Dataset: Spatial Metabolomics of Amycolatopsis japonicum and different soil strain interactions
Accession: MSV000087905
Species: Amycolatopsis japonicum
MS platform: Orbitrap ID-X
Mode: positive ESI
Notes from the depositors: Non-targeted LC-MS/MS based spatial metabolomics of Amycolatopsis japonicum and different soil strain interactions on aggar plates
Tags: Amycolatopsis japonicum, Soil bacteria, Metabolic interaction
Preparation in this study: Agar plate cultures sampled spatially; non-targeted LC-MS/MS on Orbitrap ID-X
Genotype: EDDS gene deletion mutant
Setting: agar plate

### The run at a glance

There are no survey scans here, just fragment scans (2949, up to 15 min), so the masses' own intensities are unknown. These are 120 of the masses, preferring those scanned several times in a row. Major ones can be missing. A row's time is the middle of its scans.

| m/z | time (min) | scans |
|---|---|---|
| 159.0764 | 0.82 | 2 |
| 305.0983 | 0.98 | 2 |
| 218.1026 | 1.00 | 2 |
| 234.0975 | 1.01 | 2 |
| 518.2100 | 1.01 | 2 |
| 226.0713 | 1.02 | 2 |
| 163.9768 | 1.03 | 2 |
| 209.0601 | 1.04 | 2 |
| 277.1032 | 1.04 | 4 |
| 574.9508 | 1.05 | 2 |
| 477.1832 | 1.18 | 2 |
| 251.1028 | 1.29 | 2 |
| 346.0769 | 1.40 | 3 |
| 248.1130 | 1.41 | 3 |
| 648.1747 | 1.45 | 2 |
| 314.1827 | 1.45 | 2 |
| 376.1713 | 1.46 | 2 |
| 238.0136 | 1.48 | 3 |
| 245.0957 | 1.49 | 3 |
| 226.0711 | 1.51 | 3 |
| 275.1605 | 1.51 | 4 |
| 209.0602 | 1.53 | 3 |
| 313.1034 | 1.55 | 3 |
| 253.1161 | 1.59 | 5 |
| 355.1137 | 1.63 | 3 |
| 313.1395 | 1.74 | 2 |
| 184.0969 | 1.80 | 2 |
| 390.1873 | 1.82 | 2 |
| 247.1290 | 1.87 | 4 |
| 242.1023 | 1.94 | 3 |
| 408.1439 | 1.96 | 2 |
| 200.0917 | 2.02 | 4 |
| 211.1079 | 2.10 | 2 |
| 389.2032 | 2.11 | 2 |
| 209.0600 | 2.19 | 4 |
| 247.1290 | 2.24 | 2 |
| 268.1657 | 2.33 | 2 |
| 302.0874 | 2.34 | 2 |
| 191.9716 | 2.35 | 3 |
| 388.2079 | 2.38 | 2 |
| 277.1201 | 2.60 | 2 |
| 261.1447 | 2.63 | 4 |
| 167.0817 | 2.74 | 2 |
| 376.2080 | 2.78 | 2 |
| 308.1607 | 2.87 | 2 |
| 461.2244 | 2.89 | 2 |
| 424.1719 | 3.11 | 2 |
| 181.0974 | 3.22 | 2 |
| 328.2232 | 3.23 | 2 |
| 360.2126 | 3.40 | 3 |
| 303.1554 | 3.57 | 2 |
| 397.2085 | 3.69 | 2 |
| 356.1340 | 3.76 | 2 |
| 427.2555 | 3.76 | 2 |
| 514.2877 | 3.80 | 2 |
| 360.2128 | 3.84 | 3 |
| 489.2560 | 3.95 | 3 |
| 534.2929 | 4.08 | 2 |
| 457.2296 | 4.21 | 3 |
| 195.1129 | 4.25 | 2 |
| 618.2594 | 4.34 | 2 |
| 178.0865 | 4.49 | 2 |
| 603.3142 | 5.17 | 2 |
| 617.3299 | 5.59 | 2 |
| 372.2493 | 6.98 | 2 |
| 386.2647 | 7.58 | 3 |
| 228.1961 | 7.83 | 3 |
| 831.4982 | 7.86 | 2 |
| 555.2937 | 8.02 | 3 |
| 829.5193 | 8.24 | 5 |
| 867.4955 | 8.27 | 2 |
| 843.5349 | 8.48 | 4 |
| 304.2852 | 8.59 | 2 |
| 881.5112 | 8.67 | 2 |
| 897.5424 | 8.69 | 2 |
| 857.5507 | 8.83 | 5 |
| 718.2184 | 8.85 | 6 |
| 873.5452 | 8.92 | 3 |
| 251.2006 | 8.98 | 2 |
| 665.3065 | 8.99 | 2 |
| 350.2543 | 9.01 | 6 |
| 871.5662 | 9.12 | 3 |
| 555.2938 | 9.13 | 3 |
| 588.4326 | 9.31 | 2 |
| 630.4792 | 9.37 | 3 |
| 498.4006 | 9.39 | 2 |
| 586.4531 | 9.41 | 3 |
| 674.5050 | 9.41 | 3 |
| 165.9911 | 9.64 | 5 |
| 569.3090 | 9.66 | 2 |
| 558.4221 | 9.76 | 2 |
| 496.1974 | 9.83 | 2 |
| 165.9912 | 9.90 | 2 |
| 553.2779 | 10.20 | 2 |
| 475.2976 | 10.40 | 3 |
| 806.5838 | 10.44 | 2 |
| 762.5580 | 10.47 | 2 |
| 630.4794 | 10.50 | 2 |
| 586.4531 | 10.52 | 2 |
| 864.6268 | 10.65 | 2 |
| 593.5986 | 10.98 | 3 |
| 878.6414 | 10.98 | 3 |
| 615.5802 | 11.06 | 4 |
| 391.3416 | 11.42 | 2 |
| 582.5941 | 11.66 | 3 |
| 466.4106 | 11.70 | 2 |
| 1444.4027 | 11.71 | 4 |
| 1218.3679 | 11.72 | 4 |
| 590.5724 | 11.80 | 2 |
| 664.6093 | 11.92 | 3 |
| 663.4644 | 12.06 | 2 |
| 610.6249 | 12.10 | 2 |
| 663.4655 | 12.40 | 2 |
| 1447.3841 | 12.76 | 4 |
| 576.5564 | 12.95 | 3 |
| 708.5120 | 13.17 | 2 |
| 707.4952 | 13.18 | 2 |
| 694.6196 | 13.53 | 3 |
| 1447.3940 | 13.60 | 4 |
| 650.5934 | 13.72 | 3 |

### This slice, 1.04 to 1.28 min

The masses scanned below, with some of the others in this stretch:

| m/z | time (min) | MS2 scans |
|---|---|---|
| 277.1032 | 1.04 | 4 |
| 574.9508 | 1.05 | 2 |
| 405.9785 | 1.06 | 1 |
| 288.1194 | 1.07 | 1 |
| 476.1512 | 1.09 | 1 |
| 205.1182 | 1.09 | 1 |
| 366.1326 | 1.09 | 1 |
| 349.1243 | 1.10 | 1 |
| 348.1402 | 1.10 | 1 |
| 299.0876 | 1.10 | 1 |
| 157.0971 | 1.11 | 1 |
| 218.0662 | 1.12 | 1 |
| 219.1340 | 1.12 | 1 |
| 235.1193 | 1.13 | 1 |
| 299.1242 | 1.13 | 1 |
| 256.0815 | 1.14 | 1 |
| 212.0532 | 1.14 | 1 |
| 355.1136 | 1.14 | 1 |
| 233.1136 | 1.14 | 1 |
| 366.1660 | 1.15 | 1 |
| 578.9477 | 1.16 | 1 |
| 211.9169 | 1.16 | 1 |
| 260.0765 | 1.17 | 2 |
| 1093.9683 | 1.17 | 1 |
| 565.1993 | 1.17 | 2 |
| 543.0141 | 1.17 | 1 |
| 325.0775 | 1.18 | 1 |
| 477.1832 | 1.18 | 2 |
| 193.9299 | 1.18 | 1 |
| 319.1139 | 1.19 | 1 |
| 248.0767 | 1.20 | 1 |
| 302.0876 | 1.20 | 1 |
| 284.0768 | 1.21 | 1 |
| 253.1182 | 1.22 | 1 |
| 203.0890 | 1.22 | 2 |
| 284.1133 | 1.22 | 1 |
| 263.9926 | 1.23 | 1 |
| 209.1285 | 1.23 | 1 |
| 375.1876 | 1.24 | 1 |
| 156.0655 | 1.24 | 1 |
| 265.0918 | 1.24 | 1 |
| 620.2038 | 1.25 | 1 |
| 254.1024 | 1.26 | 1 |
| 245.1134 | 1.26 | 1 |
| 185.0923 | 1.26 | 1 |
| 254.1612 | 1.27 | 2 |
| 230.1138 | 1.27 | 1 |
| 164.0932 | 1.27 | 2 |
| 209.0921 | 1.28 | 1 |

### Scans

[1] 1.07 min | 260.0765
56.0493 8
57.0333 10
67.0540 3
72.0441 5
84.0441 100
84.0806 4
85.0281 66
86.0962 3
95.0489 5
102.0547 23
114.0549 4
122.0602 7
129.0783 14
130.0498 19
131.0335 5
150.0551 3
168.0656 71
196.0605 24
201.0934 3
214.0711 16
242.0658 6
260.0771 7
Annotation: C10H14NO7+; most likely C10H13NO7 as [M+H]+. No structure assigned. Estimated probability 0.85. Class: Carboxylic acids and derivatives.
Peak formulas, by exact mass:
260.0771 C10H14NO7+ (precursor)
242.0658 C10H12NO6+ (loss of H2O)
214.0711 C9H12NO5+ (loss of CH2O2)
196.0605 C9H10NO4+ (loss of CH2O2 + H2O)
168.0656 C8H10NO3+ (loss of C2H4O4)
131.0335 C5H7O4+
130.0498 C5H8NO3+
122.0602 C7H8NO+
102.0547 C4H8NO2+
95.0489 C6H7O+
85.0281 C4H5O2+
84.0806 C5H10N+
84.0441 C4H6NO+
72.0441 C3H6NO+
57.0333 C3H5O+
56.0493 C3H6N+

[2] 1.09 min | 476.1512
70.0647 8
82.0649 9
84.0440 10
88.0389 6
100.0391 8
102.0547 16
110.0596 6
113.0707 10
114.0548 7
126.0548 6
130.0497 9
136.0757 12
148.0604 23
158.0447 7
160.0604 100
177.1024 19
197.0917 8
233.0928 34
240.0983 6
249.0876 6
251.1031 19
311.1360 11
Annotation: Small ions: 160.0604 C6H10NO4+, 158.0447 C6H8NO4+, 148.0604 C5H10NO4+, 136.0757 C8H10NO+, 130.0497 C5H8NO3+, 126.0548 C6H8NO2+, 114.0548 C5H8NO2+, 113.0707 C5H9N2O+, 110.0596 C6H8NO+, 102.0547 C4H8NO2+, 100.0391 C4H6NO2+, 88.0389 C3H6NO2+, 84.0440 C4H6NO+, 82.0649 C5H8N+, 70.0647 C4H8N+. Formula: undetermined. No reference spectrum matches.

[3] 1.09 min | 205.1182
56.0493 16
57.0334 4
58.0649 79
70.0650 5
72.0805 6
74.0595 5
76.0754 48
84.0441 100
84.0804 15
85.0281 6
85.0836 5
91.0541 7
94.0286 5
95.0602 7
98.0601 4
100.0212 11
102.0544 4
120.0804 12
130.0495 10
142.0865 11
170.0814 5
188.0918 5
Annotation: Ion formula C8H17N2O4+; adduct and structure open. Estimated probability 1.00.
Peak formulas, by exact mass:
188.0918 C8H14NO4+ (loss of NH3)
170.0814 C8H12NO3+ (loss of H2O + NH3)
142.0865 C7H12NO2+ (loss of CH5NO2)
130.0495 C5H8NO3+ (loss of C3H9NO)
102.0544 C4H8NO2+
98.0601 C5H8NO+
95.0602 C5H7N2+
94.0286 C5H4NO+
91.0541 C7H7+
85.0281 C4H5O2+
84.0804 C5H10N+
84.0441 C4H6NO+
76.0754 C3H10NO+
74.0595 C3H8NO+
72.0805 C4H10N+
70.0650 C4H8N+
58.0649 C3H8N+
57.0334 C3H5O+
56.0493 C3H6N+

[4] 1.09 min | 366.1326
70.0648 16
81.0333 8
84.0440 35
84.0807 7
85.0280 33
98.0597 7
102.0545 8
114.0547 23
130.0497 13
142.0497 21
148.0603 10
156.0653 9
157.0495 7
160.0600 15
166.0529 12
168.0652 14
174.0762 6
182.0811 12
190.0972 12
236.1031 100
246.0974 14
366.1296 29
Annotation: Small ions: 174.0762 C7H12NO4+, 168.0652 C8H10NO3+, 160.0600 C6H10NO4+, 157.0495 C7H9O4+, 156.0653 C7H10NO3+, 148.0603 C5H10NO4+, 142.0497 C6H8NO3+, 130.0497 C5H8NO3+, 114.0547 C5H8NO2+, 102.0545 C4H8NO2+, 98.0597 C5H8NO+, 85.0280 C4H5O2+, 84.0807 C5H10N+, 84.0440 C4H6NO+, 81.0333 C5H5O+, 70.0648 C4H8N+. Tentative formulas, best first: C13H24N3O7S+ 0.10. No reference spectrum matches.

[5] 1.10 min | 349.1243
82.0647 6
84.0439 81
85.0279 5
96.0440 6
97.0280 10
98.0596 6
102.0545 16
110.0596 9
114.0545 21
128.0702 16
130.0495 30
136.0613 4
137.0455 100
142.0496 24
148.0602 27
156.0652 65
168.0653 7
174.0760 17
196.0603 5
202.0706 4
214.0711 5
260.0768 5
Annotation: C13H21N2O9+; most likely C13H20N2O9 as [M+H]+. No structure assigned. Estimated probability 0.85. Class: Carboxylic acids and derivatives.
Peak formulas, by exact mass:
260.0768 C10H14NO7+ (loss of C3H7NO2)
214.0711 C9H12NO5+
202.0706 C8H12NO5+
196.0603 C9H10NO4+
174.0760 C7H12NO4+
168.0653 C8H10NO3+
156.0652 C7H10NO3+
148.0602 C5H10NO4+
142.0496 C6H8NO3+
130.0495 C5H8NO3+
128.0702 C6H10NO2+
114.0545 C5H8NO2+
110.0596 C6H8NO+
102.0545 C4H8NO2+
98.0596 C5H8NO+
97.0280 C5H5O2+
96.0440 C5H6NO+
85.0279 C4H5O2+
84.0439 C4H6NO+
82.0647 C5H8N+

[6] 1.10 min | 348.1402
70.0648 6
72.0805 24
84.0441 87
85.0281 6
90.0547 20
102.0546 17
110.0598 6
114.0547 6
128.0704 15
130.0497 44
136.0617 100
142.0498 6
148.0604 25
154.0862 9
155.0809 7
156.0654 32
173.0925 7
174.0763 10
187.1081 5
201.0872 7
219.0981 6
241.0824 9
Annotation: Tentative composition C13H22N3O8+. Estimated probability 0.58.
Chance of each structure for C13H21N3O8 [M+H]+:
CC(NC(=O)CCC(NC(=O)CCC(N)C(=O)O)C(=O)O)C(=O)O, p=0.14
CC(NC(=O)CCC(N)C(=O)O)C(=O)NC(CCC(=O)O)C(=O)O (in silico), p=0.06
none of these, p=0.80
Peak formulas, by exact mass:
241.0824 C10H13N2O5+
219.0981 C8H15N2O5+
201.0872 C8H13N2O4+
187.1081 C8H15N2O3+
174.0763 C7H12NO4+
173.0925 C7H13N2O3+
156.0654 C7H10NO3+
155.0809 C7H11N2O2+
154.0862 C8H12NO2+
148.0604 C5H10NO4+
142.0498 C6H8NO3+
130.0497 C5H8NO3+
128.0704 C6H10NO2+
114.0547 C5H8NO2+
110.0598 C6H8NO+
102.0546 C4H8NO2+
90.0547 C3H8NO2+
85.0281 C4H5O2+
84.0441 C4H6NO+
72.0805 C4H10N+
70.0648 C4H8N+

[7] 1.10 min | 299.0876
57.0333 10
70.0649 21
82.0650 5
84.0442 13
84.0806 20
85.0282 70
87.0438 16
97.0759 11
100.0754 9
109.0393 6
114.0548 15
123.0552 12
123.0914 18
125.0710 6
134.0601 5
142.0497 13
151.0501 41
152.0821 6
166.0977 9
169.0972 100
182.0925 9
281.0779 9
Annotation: Tentative composition C12H15N2O7+. Estimated probability 0.59.
Peak formulas, by exact mass:
169.0972 C8H13N2O2+
151.0501 C7H7N2O2+
142.0497 C6H8NO3+
134.0601 C8H8NO+
125.0710 C6H9N2O+
123.0914 C7H11N2+
123.0552 C6H7N2O+
114.0548 C5H8NO2+
109.0393 C5H5N2O+
100.0754 C5H10NO+
97.0759 C5H9N2+
87.0438 C4H7O2+
85.0282 C4H5O2+
84.0806 C5H10N+
84.0442 C4H6NO+
82.0650 C5H8N+
70.0649 C4H8N+
57.0333 C3H5O+

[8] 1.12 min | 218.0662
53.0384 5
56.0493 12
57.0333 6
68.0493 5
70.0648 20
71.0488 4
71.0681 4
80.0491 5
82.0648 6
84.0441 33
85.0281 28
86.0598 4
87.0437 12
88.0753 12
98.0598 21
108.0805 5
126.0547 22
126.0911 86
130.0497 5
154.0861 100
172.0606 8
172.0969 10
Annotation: Tentative composition C8H12NO6+. This spectrum alone may not be enough to confirm it. Estimated probability 0.83.
Chance of each structure for C8H11NO6 [M+H]+:
2-(2-oxopropanoylamino)pentanedioic acid, CC(=O)C(=O)NC(CCC(=O)O)C(=O)O, p=0.08
C=C(NC(CCC(=O)O)C(=O)O)C(=O)O (in silico), p=0.06
none of these, p=0.86
Peak formulas, by exact mass:
172.0606 C7H10NO4+ (loss of CH2O2)
130.0497 C5H8NO3+ (loss of C3H4O3)
126.0547 C6H8NO2+ (loss of C2H4O4)
98.0598 C5H8NO+
88.0753 C4H10NO+
87.0437 C4H7O2+
86.0598 C4H8NO+
85.0281 C4H5O2+
84.0441 C4H6NO+
82.0648 C5H8N+
80.0491 C5H6N+
71.0488 C4H7O+
70.0648 C4H8N+
68.0493 C4H6N+
57.0333 C3H5O+
56.0493 C3H6N+
53.0384 C4H5+

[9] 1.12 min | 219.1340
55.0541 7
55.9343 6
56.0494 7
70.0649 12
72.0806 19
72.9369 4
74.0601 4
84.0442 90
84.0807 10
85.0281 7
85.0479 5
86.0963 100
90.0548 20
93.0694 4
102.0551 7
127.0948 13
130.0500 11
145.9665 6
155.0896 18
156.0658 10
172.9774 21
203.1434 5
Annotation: C9H19N2O4+; most likely C9H18N2O4 as [M+H]+. No structure assigned. Estimated probability 0.84.
Peak formulas, by exact mass:
156.0658 C7H10NO3+
130.0500 C5H8NO3+ (loss of C4H11NO)
102.0551 C4H8NO2+
90.0548 C3H8NO2+
86.0963 C5H12N+
85.0281 C4H5O2+
84.0807 C5H10N+
84.0442 C4H6NO+
72.0806 C4H10N+
70.0649 C4H8N+
56.0494 C3H6N+
55.0541 C4H7+

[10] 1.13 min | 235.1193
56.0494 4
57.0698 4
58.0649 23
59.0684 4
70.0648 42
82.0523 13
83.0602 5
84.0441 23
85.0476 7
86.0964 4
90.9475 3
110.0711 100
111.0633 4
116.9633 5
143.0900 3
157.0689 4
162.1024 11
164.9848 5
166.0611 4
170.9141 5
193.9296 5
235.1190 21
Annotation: Level 3: C11H14N4O2 | [M+H]+ | Cyclo(his-pro) or isomer | O=C1NC(Cc2cnc[nH]2)C(=O)N2CCCC12.
Peak formulas, by exact mass:
235.1190 C11H15N4O2+ (precursor)
166.0611 C7H8N3O2+ (loss of C4H7N)
162.1024 C9H12N3+ (loss of C2H3NO2)
110.0711 C5H8N3+
83.0602 C4H7N2+
70.0648 C4H8N+

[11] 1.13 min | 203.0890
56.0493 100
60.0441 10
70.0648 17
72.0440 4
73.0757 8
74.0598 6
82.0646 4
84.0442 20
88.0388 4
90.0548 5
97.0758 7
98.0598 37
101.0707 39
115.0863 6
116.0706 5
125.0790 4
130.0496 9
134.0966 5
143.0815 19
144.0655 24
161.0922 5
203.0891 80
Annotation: Small ions: 161.0922 C6H13N2O3+, 144.0655 C6H10NO3+, 143.0815 C6H11N2O2+, 130.0496 C5H8NO3+, 101.0707 C4H9N2O+, 98.0598 C5H8NO+, 97.0758 C5H9N2+, 84.0442 C4H6NO+, 74.0598 C3H8NO+, 73.0757 C3H9N2+, 70.0648 C4H8N+, 60.0441 C2H6NO+, 56.0493 C3H6N+. Formula: undetermined. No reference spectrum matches.

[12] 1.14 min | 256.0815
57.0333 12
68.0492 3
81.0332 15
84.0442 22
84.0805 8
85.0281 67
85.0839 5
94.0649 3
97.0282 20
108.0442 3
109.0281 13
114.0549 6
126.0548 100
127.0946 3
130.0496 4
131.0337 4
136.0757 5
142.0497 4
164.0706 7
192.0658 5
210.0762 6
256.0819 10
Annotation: Ion formula C11H14NO6+; adduct and structure open. Estimated probability 0.99.
Peak formulas, by exact mass:
256.0819 C11H14NO6+ (precursor)
210.0762 C10H12NO4+ (loss of CH2O2)
192.0658 C10H10NO3+ (loss of CH2O2 + H2O)
164.0706 C9H10NO2+ (loss of C2H4O4)
136.0757 C8H10NO+
131.0337 C5H7O4+
126.0548 C6H8NO2+
114.0549 C5H8NO2+
109.0281 C6H5O2+
97.0282 C5H5O2+
85.0281 C4H5O2+
84.0805 C5H10N+
84.0442 C4H6NO+
81.0332 C5H5O+
57.0333 C3H5O+

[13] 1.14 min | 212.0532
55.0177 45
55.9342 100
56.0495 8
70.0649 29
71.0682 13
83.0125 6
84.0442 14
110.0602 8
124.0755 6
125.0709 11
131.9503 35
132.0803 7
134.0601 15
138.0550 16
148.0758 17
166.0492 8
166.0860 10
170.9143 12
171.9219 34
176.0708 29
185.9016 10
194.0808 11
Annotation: Ion formula C7H11NNaO5+; adduct and structure open. Another ion of the same compound would help confirm this. Some main peaks are unassigned, so the spectrum may be mixed.

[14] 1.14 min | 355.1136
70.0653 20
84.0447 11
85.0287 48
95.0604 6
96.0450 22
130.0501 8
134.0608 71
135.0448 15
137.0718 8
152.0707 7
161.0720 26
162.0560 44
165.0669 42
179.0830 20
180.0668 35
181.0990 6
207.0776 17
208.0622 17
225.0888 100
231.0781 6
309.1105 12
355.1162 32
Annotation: Small ions: 152.0707 C8H10NO2+, 130.0501 C5H8NO3+, 95.0604 C5H7N2+, 85.0287 C4H5O2+, 84.0447 C4H6NO+, 70.0653 C4H8N+. Formula: undetermined. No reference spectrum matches.

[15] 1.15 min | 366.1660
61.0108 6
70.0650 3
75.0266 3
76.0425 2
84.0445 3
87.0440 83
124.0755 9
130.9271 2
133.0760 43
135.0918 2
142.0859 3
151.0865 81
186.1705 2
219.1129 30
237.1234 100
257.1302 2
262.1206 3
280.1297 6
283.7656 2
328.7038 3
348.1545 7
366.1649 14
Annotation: Level 4: C17H23N3O6 | [M+H]+.
Peak formulas, by exact mass:
366.1649 C17H24N3O6+ (precursor)
348.1545 C17H22N3O5+ (loss of H2O)
280.1297 C13H18N3O4+ (loss of C4H6O2)
237.1234 C12H17N2O3+
219.1129 C12H15N2O2+
151.0865 C8H11N2O+
133.0760 C8H9N2+
124.0755 C7H10NO+
87.0440 C4H7O2+

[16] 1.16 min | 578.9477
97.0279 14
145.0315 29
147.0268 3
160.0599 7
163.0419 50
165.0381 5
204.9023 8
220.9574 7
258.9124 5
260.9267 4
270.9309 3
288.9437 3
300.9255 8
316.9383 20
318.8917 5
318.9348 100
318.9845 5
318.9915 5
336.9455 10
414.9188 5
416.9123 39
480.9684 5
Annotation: Likely inorganic or metal-containing ion. Estimated probability 0.65.

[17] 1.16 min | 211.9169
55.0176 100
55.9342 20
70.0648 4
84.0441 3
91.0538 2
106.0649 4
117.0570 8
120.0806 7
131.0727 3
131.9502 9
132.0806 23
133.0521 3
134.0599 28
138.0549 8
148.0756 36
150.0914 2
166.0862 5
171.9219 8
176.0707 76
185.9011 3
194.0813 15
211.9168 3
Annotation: Formula: undetermined. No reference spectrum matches.

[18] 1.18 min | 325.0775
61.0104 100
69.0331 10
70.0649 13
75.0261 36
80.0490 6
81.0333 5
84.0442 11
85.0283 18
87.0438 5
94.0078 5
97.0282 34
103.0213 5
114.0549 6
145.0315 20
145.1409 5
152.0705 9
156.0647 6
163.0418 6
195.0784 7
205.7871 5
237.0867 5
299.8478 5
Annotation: Small ions: 152.0705 C8H10NO2+, 114.0549 C5H8NO2+, 97.0282 C5H5O2+, 85.0283 C4H5O2+, 84.0442 C4H6NO+, 80.0490 C5H6N+, 70.0649 C4H8N+, 69.0331 C4H5O+. Formula: undetermined. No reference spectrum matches.

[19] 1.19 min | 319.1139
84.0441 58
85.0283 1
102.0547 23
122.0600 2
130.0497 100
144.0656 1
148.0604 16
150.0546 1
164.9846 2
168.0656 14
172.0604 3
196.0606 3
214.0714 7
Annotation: C12H19N2O8+; most likely C12H18N2O8 as [M+H]+. No structure assigned. Estimated probability 0.99.
Chance of each structure for C12H18N2O8 [M+H]+:
CC(=O)NC(CCC(=O)NC(CCC(=O)O)C(=O)O)C(=O)O (in silico), p=0.19
CC(=O)NC(CCC(=O)O)C(=O)NC(CCC(=O)O)C(=O)O, p=0.04
none of these, p=0.77
Peak formulas, by exact mass:
214.0714 C9H12NO5+
168.0656 C8H10NO3+
148.0604 C5H10NO4+
130.0497 C5H8NO3+
102.0547 C4H8NO2+
84.0441 C4H6NO+

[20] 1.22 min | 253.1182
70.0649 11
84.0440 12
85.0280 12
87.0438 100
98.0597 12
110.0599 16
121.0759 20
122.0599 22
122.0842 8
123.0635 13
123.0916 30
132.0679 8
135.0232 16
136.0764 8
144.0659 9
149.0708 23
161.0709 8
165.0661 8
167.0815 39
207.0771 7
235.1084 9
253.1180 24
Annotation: Ion formula C12H17N2O4+; adduct and structure open. Estimated probability 0.99.
Peak formulas, by exact mass:
253.1180 C12H17N2O4+ (precursor)
235.1084 C12H15N2O3+ (loss of H2O)
207.0771 C10H11N2O3+ (loss of C2H6O)
167.0815 C8H11N2O2+ (loss of C4H6O2)
165.0661 C8H9N2O2+ (loss of C4H8O2)
161.0709 C9H9N2O+ (loss of C3H8O3)
149.0708 C8H9N2O+
144.0659 C6H10NO3+
136.0764 C8H10NO+
123.0916 C7H11N2+
122.0599 C7H8NO+
121.0759 C7H9N2+
110.0599 C6H8NO+
98.0597 C5H8NO+
87.0438 C4H7O2+
85.0280 C4H5O2+
84.0440 C4H6NO+
70.0649 C4H8N+

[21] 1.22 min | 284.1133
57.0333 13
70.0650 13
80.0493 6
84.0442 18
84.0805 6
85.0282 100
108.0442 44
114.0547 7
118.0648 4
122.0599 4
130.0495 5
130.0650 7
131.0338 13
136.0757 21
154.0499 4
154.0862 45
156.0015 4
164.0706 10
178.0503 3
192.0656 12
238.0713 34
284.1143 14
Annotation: Tentative composition C13H18NO6+. Estimated probability 0.65.
Peak formulas, by exact mass:
284.1143 C13H18NO6+ (precursor)
238.0713 C11H12NO5+ (loss of C2H6O)
192.0656 C10H10NO3+ (loss of C3H8O3)
164.0706 C9H10NO2+
154.0862 C8H12NO2+
136.0757 C8H10NO+
131.0338 C5H7O4+
130.0650 C9H8N+
130.0495 C5H8NO3+
118.0648 C8H8N+
114.0547 C5H8NO2+
108.0442 C6H6NO+
85.0282 C4H5O2+
84.0805 C5H10N+
84.0442 C4H6NO+
80.0493 C5H6N+
70.0650 C4H8N+
57.0333 C3H5O+

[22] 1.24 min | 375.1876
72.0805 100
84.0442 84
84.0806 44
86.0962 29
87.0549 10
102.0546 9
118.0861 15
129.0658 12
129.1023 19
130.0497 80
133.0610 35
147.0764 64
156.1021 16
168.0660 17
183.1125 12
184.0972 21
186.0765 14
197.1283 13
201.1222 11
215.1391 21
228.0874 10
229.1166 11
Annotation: C15H27N4O7+; most likely C15H26N4O7 as [M+H]+. No structure assigned. Estimated probability 0.94.
Peak formulas, by exact mass:
215.1391 C10H19N2O3+
201.1222 C9H17N2O3+
197.1283 C10H17N2O2+
186.0765 C8H12NO4+
184.0972 C9H14NO3+
183.1125 C9H15N2O2+
168.0660 C8H10NO3+
156.1021 C8H14NO2+
147.0764 C5H11N2O3+
133.0610 C4H9N2O3+
130.0497 C5H8NO3+
129.1023 C6H13N2O+
129.0658 C5H9N2O2+
118.0861 C5H12NO2+
102.0546 C4H8NO2+
87.0549 C3H7N2O+
86.0962 C5H12N+
84.0806 C5H10N+
84.0442 C4H6NO+
72.0805 C4H10N+

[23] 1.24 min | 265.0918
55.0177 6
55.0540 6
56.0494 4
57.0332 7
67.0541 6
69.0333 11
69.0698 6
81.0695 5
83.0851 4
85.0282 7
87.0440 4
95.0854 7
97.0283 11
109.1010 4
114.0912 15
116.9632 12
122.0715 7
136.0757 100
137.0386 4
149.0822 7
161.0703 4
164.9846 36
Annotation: Small ions: 149.0822 C7H9N4+, 136.0757 C8H10NO+, 122.0715 C6H8N3+, 114.0912 C6H12NO+, 97.0283 C5H5O2+, 85.0282 C4H5O2+, 69.0698 C5H9+, 69.0333 C4H5O+, 67.0541 C5H7+, 57.0332 C3H5O+, 55.0540 C4H7+, 55.0177 C3H3O+. Formula: undetermined. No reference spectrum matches.

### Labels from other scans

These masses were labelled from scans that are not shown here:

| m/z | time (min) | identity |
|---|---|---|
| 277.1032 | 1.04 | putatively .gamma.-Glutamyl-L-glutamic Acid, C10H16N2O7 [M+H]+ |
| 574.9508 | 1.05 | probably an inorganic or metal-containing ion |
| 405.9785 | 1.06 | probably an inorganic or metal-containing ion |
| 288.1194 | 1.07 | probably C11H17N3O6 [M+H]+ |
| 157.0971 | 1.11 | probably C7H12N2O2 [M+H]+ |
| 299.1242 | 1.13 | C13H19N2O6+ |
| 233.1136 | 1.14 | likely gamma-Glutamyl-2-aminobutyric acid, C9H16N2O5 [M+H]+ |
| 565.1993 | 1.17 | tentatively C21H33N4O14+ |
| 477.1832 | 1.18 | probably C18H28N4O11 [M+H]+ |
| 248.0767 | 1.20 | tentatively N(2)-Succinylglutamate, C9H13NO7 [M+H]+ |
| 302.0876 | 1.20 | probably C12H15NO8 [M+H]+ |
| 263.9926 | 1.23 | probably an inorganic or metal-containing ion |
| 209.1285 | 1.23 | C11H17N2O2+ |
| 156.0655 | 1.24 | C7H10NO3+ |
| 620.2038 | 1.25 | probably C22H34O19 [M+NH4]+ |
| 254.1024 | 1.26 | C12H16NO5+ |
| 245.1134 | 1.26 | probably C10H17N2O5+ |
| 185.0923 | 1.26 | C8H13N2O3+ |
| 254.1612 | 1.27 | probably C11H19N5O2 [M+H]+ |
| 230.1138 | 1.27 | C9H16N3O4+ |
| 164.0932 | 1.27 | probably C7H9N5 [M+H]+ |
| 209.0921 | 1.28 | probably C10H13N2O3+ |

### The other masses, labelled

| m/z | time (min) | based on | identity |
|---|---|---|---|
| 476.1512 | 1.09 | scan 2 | not assigned |
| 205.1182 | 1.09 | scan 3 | C8H17N2O4+ |
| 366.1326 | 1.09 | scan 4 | not assigned |
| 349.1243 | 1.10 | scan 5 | probably C13H20N2O9 [M+H]+ |
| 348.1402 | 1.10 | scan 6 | tentatively C13H22N3O8+ |
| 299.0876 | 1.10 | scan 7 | tentatively C12H15N2O7+ |
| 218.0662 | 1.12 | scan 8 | tentatively C8H12NO6+ |
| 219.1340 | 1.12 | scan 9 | probably C9H18N2O4 [M+H]+ |
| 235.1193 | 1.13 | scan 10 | tentatively Cyclo(his-pro) or an isomer, C11H14N4O2 [M+H]+ |
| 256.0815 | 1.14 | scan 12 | C11H14NO6+ |
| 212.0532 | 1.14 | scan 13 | probably C7H11NNaO5+ (the spectrum may be mixed) |
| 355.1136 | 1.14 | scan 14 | not assigned |
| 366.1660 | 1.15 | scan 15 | probably C17H23N3O6 [M+H]+ |
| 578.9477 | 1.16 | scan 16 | probably an inorganic or metal-containing ion |
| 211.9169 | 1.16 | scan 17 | not assigned |
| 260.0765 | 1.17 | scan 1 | probably C10H13NO7 [M+H]+ |
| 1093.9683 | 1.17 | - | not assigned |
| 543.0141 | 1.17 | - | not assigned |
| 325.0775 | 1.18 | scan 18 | not assigned |
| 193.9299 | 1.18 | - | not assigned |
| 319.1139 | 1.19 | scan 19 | probably C12H18N2O8 [M+H]+ |
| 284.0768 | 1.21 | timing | probably [M+H-H2O]+ of the molecule that gives 302.0876 (C12H15NO8) |
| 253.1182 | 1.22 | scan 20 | C12H17N2O4+ |
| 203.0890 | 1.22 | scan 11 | not assigned |
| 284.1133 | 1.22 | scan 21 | tentatively C13H18NO6+ |
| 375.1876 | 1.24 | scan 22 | probably C15H26N4O7 [M+H]+ |
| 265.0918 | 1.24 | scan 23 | not assigned |

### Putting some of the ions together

- At 1.20 min, 2 masses probably come from one molecule, C12H15NO8: 302.0876 [M+H]+ and 284.0768 [M+H-H2O]+.